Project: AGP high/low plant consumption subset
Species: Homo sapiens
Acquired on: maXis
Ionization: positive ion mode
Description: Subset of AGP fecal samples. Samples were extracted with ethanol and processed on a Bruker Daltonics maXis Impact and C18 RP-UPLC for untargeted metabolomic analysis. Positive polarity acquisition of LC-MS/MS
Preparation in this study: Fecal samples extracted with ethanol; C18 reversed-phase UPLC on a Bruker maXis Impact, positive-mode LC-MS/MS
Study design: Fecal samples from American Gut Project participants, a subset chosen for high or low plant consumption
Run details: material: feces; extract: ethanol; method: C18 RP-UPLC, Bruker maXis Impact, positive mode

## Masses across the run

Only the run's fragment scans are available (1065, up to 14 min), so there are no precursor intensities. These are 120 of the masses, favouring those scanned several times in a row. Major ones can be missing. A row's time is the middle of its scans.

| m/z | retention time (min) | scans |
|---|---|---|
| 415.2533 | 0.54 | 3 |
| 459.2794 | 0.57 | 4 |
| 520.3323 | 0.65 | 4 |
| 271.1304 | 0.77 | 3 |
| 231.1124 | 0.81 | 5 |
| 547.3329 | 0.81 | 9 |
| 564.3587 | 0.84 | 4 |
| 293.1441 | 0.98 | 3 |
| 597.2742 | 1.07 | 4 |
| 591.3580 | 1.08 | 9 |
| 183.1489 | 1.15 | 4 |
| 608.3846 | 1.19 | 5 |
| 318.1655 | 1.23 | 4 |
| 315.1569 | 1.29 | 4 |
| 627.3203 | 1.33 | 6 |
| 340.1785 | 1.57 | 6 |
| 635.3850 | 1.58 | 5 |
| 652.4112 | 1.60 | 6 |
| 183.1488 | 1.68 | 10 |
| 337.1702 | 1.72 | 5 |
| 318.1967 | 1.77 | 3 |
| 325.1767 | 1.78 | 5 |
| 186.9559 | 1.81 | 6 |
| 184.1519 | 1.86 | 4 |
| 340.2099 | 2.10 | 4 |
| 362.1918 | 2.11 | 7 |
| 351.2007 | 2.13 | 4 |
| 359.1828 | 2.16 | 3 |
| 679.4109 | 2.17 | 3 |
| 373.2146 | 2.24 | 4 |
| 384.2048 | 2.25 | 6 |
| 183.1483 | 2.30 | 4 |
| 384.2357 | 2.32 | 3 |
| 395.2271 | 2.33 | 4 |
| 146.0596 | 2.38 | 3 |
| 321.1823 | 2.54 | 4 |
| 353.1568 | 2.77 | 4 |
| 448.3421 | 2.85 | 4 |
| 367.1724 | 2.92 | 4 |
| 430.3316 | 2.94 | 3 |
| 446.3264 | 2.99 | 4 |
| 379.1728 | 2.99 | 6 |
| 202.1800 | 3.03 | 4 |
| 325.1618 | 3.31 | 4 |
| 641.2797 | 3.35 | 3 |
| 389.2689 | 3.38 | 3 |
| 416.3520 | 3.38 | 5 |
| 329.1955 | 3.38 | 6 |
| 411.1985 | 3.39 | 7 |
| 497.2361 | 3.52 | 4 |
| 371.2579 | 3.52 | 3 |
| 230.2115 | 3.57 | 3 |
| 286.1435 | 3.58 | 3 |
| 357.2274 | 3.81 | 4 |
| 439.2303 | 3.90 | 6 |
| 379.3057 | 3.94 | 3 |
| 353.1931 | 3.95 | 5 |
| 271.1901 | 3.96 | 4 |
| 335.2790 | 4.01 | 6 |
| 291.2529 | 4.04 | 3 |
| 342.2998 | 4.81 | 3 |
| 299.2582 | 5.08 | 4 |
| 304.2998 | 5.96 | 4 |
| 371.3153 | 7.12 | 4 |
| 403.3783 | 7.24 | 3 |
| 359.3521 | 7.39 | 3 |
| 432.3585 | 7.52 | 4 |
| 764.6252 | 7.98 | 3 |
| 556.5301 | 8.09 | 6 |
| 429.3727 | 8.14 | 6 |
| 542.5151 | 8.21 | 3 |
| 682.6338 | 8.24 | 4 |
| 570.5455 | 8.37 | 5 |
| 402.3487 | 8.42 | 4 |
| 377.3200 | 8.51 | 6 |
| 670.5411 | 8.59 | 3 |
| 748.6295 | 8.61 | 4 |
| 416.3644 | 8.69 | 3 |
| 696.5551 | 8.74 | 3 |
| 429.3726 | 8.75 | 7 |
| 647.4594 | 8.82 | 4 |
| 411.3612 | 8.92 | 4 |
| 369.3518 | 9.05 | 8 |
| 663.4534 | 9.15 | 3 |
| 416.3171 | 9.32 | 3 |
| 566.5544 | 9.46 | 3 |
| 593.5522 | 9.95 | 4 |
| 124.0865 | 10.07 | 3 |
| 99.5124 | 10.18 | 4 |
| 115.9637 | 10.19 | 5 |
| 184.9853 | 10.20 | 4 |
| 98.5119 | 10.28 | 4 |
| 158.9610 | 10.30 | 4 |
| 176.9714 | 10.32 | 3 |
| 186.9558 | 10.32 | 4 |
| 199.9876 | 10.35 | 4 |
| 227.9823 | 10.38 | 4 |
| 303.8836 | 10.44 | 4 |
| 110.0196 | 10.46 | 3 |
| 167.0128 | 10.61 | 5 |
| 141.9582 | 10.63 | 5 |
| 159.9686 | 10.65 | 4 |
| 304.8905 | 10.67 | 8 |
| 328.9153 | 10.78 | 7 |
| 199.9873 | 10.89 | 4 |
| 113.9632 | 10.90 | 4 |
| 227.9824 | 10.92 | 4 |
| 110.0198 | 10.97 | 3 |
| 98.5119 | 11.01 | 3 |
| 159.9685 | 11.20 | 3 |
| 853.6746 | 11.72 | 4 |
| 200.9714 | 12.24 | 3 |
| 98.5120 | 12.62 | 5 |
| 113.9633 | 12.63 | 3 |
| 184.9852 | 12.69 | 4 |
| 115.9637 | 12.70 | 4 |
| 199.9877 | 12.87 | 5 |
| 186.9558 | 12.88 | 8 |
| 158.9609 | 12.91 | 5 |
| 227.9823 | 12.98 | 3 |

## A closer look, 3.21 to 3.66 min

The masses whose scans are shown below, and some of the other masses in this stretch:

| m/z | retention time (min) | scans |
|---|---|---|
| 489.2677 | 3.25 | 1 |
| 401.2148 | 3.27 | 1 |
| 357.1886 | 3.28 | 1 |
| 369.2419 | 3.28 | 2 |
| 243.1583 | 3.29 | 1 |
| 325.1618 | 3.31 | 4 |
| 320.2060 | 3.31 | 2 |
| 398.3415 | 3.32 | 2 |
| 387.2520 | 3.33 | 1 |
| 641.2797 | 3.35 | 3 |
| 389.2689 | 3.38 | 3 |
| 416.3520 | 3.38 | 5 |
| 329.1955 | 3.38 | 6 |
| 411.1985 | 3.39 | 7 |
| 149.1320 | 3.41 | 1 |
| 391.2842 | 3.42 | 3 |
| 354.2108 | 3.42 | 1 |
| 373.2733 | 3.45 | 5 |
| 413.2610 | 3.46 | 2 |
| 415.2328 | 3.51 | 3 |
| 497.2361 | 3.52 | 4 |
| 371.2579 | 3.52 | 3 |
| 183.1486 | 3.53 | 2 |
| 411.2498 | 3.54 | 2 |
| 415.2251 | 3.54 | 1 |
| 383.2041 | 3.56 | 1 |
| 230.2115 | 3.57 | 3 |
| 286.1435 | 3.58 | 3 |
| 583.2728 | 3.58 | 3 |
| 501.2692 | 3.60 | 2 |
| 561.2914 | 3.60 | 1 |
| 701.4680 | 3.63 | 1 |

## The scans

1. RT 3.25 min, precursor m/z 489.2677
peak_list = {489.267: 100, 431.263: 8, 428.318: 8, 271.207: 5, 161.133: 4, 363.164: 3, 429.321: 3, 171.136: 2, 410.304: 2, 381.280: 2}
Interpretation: By mass alone: 161.133 C12H17+.

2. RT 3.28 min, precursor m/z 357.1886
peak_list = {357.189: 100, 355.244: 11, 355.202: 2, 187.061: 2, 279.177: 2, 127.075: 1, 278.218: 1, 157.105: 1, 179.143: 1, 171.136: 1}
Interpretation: Unassigned.

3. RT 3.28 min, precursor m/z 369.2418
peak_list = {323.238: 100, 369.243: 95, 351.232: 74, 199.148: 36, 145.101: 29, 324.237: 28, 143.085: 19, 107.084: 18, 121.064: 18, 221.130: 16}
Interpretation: Ion formula probably C24H33O3+. Estimated probability 0.89.
Candidates, with the chance of each: CCC1C=C2CC(=O)CCC2(C)C2=CCC3(C)C(CCC34CCC(=O)O4)C21 as [M+H]+, p=8%; CC1CC2C(CCC3(C)C2C2CC2C32CCC(=O)O2)C2(C)CCC(=O)C=C12 as [M+H]+, p=4%; 3,12-Dioxochol-4-en-24-oic Acid, CC(CCC(=O)O)C1CCC2C3CCC4=CC(=O)CCC4(C)C3CC(=O)C12C as [M+H-H2O]+, p=4%; CCC1CC2=C(CCC(=O)C2)C2CCC3(C)C(C4CC4C34CCC(=O)O4)C12 as [M+H]+, p=3%; something else, p=81%
Peak formulas, by exact mass: 107.084 C8H11+; 121.064 C8H9O+; 143.085 C11H11+; 145.101 C11H13+; 199.148 C15H19+; 351.232 C24H31O2+ (loss of H2O); 369.243 C24H33O3+ precursor

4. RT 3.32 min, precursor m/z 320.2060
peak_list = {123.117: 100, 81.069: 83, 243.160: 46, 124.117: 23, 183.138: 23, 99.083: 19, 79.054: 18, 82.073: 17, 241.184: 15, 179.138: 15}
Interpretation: Ion formula probably C15H30NO6+. Estimated probability 0.59.
Peak formulas, by exact mass: 79.054 C6H7+; 81.069 C6H9+; 123.117 C9H15+; 183.138 C11H19O2+

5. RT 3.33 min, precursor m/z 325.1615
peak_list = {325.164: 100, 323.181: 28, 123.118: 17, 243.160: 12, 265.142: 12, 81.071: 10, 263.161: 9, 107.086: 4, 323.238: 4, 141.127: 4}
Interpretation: By mass alone: 107.086 C8H11+.

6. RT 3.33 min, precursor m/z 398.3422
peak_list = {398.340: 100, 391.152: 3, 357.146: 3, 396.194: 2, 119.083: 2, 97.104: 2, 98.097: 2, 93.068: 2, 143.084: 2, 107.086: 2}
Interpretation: Ion formula probably C27H44NO+.

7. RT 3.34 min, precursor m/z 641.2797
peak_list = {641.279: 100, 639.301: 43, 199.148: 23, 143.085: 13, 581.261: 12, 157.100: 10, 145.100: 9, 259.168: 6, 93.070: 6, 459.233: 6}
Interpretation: By mass alone: 157.100 C12H13+, 143.085 C11H11+, 93.070 C7H9+.

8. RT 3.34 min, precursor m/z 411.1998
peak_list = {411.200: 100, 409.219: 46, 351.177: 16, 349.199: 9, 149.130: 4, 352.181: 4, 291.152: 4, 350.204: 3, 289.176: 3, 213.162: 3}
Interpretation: Likely formula C19H32O8 ([M+Na]+, ion C19H32NaO8+).

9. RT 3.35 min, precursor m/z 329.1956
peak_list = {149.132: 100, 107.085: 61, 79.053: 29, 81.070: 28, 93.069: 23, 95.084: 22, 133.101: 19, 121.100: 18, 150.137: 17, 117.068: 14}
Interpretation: Likely formula C17H28O6 ([M+H]+, ion C17H29O6+). Estimated probability 0.89.
Peak formulas, by exact mass: 79.053 C6H7+; 81.070 C6H9+; 93.069 C7H9+; 107.085 C8H11+; 121.100 C9H13+; 133.101 C10H13+; 149.132 C11H17+

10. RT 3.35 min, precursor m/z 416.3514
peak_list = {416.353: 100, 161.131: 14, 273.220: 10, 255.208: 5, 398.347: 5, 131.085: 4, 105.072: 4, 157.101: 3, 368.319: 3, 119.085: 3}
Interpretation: Ion formula C27H46NO2+; adduct and structure open.

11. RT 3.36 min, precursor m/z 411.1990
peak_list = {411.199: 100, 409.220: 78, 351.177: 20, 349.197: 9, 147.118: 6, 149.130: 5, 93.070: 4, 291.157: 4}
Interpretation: Ion formula C19H32NaO8+; adduct and structure open. A better scan would help confirm this.

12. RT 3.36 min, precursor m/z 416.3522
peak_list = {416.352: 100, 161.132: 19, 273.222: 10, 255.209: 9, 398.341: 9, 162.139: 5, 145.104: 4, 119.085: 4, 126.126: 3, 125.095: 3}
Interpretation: [M+H]+ of C27H45NO2; best candidate, uncertain: Tomatidine, CC1CCC2(NC1)OC1CC3C4CCC5CC(O)CCC5(C)C4CCC3(C)C1C2C. Estimated probability 0.58.
Candidates for C27H45NO2 [M+H]+, with the chance of each: Tomatidine, CC1CCC2(NC1)OC1CC3C4CCC5CC(O)CCC5(C)C4CCC3(C)C1C2C, p=58%; Teinemine, CC1CCC(C(C)C2C(O)CC3C4CC=C5CC(O)CCC5(C)C4CCC32C)NC1, p=4%; CC1C2C(CC3C4CCC5CC(O)CCC5(C)C4CCC32C)OC12CCCCN2C, p=4%; something else, p=34%
Peak formulas, by exact mass: 119.085 C9H11+; 125.095 C8H13O+; 161.132 C12H17+; 162.139 C12H18+•; 255.209 C19H27+; 398.341 C27H44NO+ (loss of H2O); 416.352 C27H46NO2+ precursor

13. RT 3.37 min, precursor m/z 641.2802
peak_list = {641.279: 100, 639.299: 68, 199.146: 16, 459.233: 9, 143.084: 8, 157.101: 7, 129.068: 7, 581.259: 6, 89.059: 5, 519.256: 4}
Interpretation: By mass alone: 157.101 C12H13+, 143.084 C11H11+, 89.059 C4H9O2+.

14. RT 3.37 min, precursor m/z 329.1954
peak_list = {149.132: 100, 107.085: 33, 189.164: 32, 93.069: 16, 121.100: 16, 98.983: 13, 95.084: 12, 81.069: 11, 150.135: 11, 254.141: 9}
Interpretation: Likely formula C17H28O6 ([M+H]+, ion C17H29O6+). Estimated probability 0.85.
Peak formulas, by exact mass: 81.069 C6H9+; 93.069 C7H9+; 107.085 C8H11+; 121.100 C9H13+; 149.132 C11H17+; 189.164 C14H21+

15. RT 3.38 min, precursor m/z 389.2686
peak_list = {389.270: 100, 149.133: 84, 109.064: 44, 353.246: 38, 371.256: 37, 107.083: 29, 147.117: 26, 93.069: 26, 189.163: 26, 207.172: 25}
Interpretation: Ion formula C24H37O4+; adduct and structure open. Estimated probability 0.98.
Candidates for C24H36O4 [M+H]+, with the chance of each: CC1(O)CCC2(C)C(CCC3C2CCC2(C)C(C4=CC(=O)OC4)CCC32O)C1, p=14%; 6beta-Hydroxy-3-oxochol-4-en-24-oic Acid, CC(CCC(=O)O)C1CCC2C3CC(O)C4=CC(=O)CCC4(C)C3CCC12C, p=9%; 3,11-Dioxo-5beta-cholan-24-oic Acid, CC(CCC(=O)O)C1CCC2C3CCC4CC(=O)CCC4(C)C3C(=O)CC12C, p=4%; something else, p=73%
Peak formulas, by exact mass: 93.069 C7H9+; 109.064 C7H9O+; 147.117 C11H15+; 149.133 C11H17+; 189.163 C14H21+; 353.246 C24H33O2+ (loss of 2 H2O); 371.256 C24H35O3+ (loss of H2O)

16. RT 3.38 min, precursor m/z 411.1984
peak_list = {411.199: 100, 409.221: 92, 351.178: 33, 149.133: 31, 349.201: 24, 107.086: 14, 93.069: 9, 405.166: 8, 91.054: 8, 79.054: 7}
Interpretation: Ion formula C19H32NaO8+; adduct and structure open. A better scan would help confirm this.

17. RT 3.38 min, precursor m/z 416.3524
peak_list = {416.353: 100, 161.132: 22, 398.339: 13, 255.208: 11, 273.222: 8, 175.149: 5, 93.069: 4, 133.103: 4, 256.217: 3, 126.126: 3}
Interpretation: [M+H]+ of C27H45NO2; best candidate, uncertain: Tomatidine, CC1CCC2(NC1)OC1CC3C4CCC5CC(O)CCC5(C)C4CCC3(C)C1C2C. Estimated probability 0.58. Class: Steroids and steroid derivatives.
Candidates for C27H45NO2 [M+H]+, with the chance of each: Tomatidine, CC1CCC2(NC1)OC1CC3C4CCC5CC(O)CCC5(C)C4CCC3(C)C1C2C, p=58%; Teinemine, CC1CCC(C(C)C2C(O)CC3C4CC=C5CC(O)CCC5(C)C4CCC32C)NC1, p=7%; something else, p=35%
Peak formulas, by exact mass: 93.069 C7H9+; 161.132 C12H17+; 256.217 C19H28+•; 273.222 C19H29O+; 398.339 C27H44NO+ (loss of H2O); 416.353 C27H46NO2+ precursor

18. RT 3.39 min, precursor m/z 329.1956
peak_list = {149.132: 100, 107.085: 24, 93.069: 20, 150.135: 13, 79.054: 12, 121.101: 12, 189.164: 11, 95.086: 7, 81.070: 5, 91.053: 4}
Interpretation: Likely formula C17H28O6 ([M+H]+, ion C17H29O6+). Estimated probability 0.89.
Peak formulas, by exact mass: 79.054 C6H7+; 81.070 C6H9+; 91.053 C7H7+; 93.069 C7H9+; 95.086 C7H11+; 107.085 C8H11+; 121.101 C9H13+; 149.132 C11H17+

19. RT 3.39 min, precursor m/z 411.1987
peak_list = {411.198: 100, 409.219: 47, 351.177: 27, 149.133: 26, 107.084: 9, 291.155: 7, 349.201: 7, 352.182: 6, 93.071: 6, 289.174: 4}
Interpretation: Likely formula C19H32O8 ([M+Na]+, ion C19H32NaO8+). Estimated probability 0.88.
Peak formulas, by exact mass: 93.071 C7H9+; 149.133 C11H17+; 291.155 C15H24NaO4+; 351.177 C17H28NaO6+ (loss of C2H4O2); 411.198 C19H32NaO8+ precursor

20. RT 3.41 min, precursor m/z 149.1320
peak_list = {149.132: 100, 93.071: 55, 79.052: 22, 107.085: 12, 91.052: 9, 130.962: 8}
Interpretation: Ion formula C11H17+; adduct and structure open.

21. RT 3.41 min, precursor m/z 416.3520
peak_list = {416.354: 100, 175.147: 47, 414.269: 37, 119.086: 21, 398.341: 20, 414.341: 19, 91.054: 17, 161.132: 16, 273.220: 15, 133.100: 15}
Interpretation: [M+H]+ of C27H45NO2; best candidate, uncertain: Tomatidine, CC1CCC2(NC1)OC1CC3C4CCC5CC(O)CCC5(C)C4CCC3(C)C1C2C.

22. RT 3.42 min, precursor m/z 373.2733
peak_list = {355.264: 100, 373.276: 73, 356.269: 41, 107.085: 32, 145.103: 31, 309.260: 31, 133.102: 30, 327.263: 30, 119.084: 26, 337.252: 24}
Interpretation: Mass differences fit 2 H2O to 337.252. By mass alone: 107.085 C8H11+.

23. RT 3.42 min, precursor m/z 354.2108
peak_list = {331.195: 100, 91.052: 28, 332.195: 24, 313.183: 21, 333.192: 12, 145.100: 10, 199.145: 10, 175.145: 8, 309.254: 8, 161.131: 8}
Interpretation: By mass alone: 145.100 C11H13+.

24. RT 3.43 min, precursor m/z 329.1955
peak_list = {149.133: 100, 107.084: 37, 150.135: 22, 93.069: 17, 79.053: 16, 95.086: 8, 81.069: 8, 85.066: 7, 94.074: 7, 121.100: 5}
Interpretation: Likely formula C17H28O6 ([M+H]+, ion C17H29O6+). A better scan would help confirm this. Estimated probability 0.88.
Peak formulas, by exact mass: 81.069 C6H9+; 93.069 C7H9+; 107.084 C8H11+; 121.100 C9H13+; 149.133 C11H17+

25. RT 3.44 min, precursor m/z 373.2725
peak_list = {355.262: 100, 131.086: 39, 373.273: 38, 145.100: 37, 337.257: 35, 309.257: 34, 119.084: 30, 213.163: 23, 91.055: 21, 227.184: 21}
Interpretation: Ion formula C24H37O3+; adduct and structure open.

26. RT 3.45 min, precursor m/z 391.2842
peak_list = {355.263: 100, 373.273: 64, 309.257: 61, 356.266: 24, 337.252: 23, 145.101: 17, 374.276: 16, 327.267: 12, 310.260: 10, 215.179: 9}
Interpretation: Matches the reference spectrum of 12-Ketolithocholic acid. Formula C24H38O4, ion [M+H]+, structure CC(CCC(=O)O)C1CCC2C3CCC4CC(O)CCC4(C)C3CC(=O)C12C.
Peak formulas, by exact mass: 145.101 C11H13+; 215.179 C16H23+; 309.257 C23H33+; 327.267 C23H35O+ (loss of CH2O2 + H2O); 337.252 C24H33O+ (loss of 3 H2O); 355.263 C24H35O2+ (loss of 2 H2O); 373.273 C24H37O3+ (loss of H2O)

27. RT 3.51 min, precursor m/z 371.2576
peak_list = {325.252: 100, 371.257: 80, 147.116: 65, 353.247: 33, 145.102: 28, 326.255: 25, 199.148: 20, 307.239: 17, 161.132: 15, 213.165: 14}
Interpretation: Ion formula C24H35O3+; adduct and structure open. Estimated probability 1.00.
Candidates for C24H34O3 [M+H]+, with the chance of each: CC(CCC(=O)O)C1CCC2C3C=CC4C=CCCC4(C)C3CC(=O)C12C (in silico), p=10%; 3-Oxo-5beta-chola-8(14),11-dien-24-oic Acid, CC(CCC(=O)O)C1CCC2=C3CCC4CC(=O)CCC4(C)C3C=CC21C, p=4%; something else, p=86%
Peak formulas, by exact mass: 145.102 C11H13+; 147.116 C11H15+; 161.132 C12H17+; 199.148 C15H19+; 325.252 C23H33O+ (loss of CH2O2); 353.247 C24H33O2+ (loss of H2O); 371.257 C24H35O3+ precursor

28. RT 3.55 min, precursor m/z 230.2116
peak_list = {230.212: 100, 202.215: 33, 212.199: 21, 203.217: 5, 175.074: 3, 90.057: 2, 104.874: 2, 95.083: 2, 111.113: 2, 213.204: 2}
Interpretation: Ion formula probably C13H28NO2+. A better scan would help confirm this.

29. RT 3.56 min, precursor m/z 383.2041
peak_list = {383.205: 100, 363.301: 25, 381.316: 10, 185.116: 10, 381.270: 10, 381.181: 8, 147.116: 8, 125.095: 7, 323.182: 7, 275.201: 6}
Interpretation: Ion formula probably C16H27N6O5+. The call may need more than this one scan.

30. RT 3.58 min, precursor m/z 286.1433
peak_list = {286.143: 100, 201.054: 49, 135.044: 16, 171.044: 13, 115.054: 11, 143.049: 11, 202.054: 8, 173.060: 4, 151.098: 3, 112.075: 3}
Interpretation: [M+H]+, C17H19NO3, O=C(C=CC=Cc1ccc2c(c1)OCO2)N1CCCCC1, Piperine [level 2].
Peak formulas, by exact mass: 112.075 C6H10NO+ from *C(=O)N1CCCCC1; 115.054 C9H7+; 135.044 C8H7O2+; 143.049 C10H7O+; 171.044 C11H7O2+; 201.054 C12H9O3+ from *C(=O)C=CC=Cc1ccc2c(c1)OCO2; 286.143 C17H20NO3+ precursor

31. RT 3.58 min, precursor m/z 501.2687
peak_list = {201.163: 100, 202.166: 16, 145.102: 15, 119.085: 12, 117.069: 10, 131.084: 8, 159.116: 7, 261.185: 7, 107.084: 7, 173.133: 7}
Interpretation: Likely formula C25H40O10 ([M+H]+, ion C25H41O10+). Estimated probability 0.80.
Peak formulas, by exact mass: 107.084 C8H11+; 117.069 C9H9+; 119.085 C9H11+; 159.116 C12H15+; 201.163 C15H21+; 261.185 C17H25O2+

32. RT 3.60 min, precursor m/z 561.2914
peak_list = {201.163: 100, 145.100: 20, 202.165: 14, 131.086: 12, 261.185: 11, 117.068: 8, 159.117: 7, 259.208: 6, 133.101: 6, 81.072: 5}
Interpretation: By mass alone: 159.117 C12H15+, 145.100 C11H13+, 133.101 C10H13+, 131.086 C10H11+.

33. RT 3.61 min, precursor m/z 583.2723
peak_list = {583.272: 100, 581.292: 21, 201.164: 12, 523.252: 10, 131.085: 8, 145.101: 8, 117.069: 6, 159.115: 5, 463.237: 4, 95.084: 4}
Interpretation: Mass differences fit C2H4O2 to 523.252. By mass alone: 145.101 C11H13+, 131.085 C10H11+, 117.069 C9H9+.

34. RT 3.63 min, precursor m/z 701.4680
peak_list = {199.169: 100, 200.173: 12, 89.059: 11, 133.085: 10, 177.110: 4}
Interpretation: [M+H]+ of C34H68O14; best candidate, uncertain: CCCCCCCCCC(=O)OCCOCCOCCOCCOCCOCCOCCOCCOCCOCCOCCOCCO. Estimated probability 0.58.
Candidates for C34H68O14 [M+H]+, with the chance of each: CCCCCCCCCC(=O)OCCOCCOCCOCCOCCOCCOCCOCCOCCOCCOCCOCCO, p=58%; something else, p=42%
Peak formulas, by exact mass: 89.059 C4H9O2+; 133.085 C6H13O3+; 199.169 C12H23O2+

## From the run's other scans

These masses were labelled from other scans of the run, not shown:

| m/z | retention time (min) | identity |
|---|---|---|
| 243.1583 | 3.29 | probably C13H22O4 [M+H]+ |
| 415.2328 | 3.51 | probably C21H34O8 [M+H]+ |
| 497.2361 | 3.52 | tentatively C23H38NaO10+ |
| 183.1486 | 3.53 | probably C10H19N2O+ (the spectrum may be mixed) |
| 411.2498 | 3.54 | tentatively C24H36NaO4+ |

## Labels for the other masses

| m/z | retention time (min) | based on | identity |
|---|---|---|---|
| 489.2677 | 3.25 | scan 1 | unlabelled |
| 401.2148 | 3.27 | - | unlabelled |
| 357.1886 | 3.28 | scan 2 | unlabelled |
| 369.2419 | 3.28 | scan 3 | tentatively C24H33O3+ |
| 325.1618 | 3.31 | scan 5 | unlabelled |
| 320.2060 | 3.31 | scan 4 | tentatively C15H30NO6+ |
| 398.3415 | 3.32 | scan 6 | tentatively C27H44NO+ |
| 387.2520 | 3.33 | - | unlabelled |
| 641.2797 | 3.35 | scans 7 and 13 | unlabelled |
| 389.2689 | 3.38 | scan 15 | C24H37O4+ |
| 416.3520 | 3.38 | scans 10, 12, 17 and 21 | tentatively Tomatidine, C27H45NO2 [M+H]+ |
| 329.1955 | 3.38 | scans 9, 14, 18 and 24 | probably C17H28O6 [M+H]+ |
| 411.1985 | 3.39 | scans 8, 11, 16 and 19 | probably C19H32O8 [M+Na]+ |
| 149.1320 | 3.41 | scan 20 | probably C11H17+ |
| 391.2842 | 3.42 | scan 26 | putatively 12-Ketolithocholic acid, C24H38O4 [M+H]+ |
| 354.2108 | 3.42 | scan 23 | unlabelled |
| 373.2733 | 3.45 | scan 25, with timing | probably [M+H-H2O]+ of the molecule that gives 391.2842 (putatively 12-Ketolithocholic acid) |
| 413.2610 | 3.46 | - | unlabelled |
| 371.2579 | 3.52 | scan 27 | C24H35O3+ |
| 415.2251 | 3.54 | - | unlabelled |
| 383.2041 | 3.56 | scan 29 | tentatively C16H27N6O5+ |
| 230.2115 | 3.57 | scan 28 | tentatively C13H28NO2+ |
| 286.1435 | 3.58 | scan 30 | putatively Piperine, C17H19NO3 [M+H]+ |
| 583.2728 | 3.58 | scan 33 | unlabelled |
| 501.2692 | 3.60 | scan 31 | probably C25H40O10 [M+H]+ |
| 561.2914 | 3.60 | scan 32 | unlabelled |
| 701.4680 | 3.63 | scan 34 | tentatively CCCCCCCCCC(=O)OCCOCCOCCOCCOCCOCCOCCOCCOCCOCCOCCOCCO, C34H68O14 [M+H]+, usually a lab contaminant |

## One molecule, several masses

- At 3.42 min, 2 masses probably come from one molecule, putatively 12-Ketolithocholic acid (C24H38O4): 391.2842 [M+H]+ and 373.2733 [M+H-H2O]+.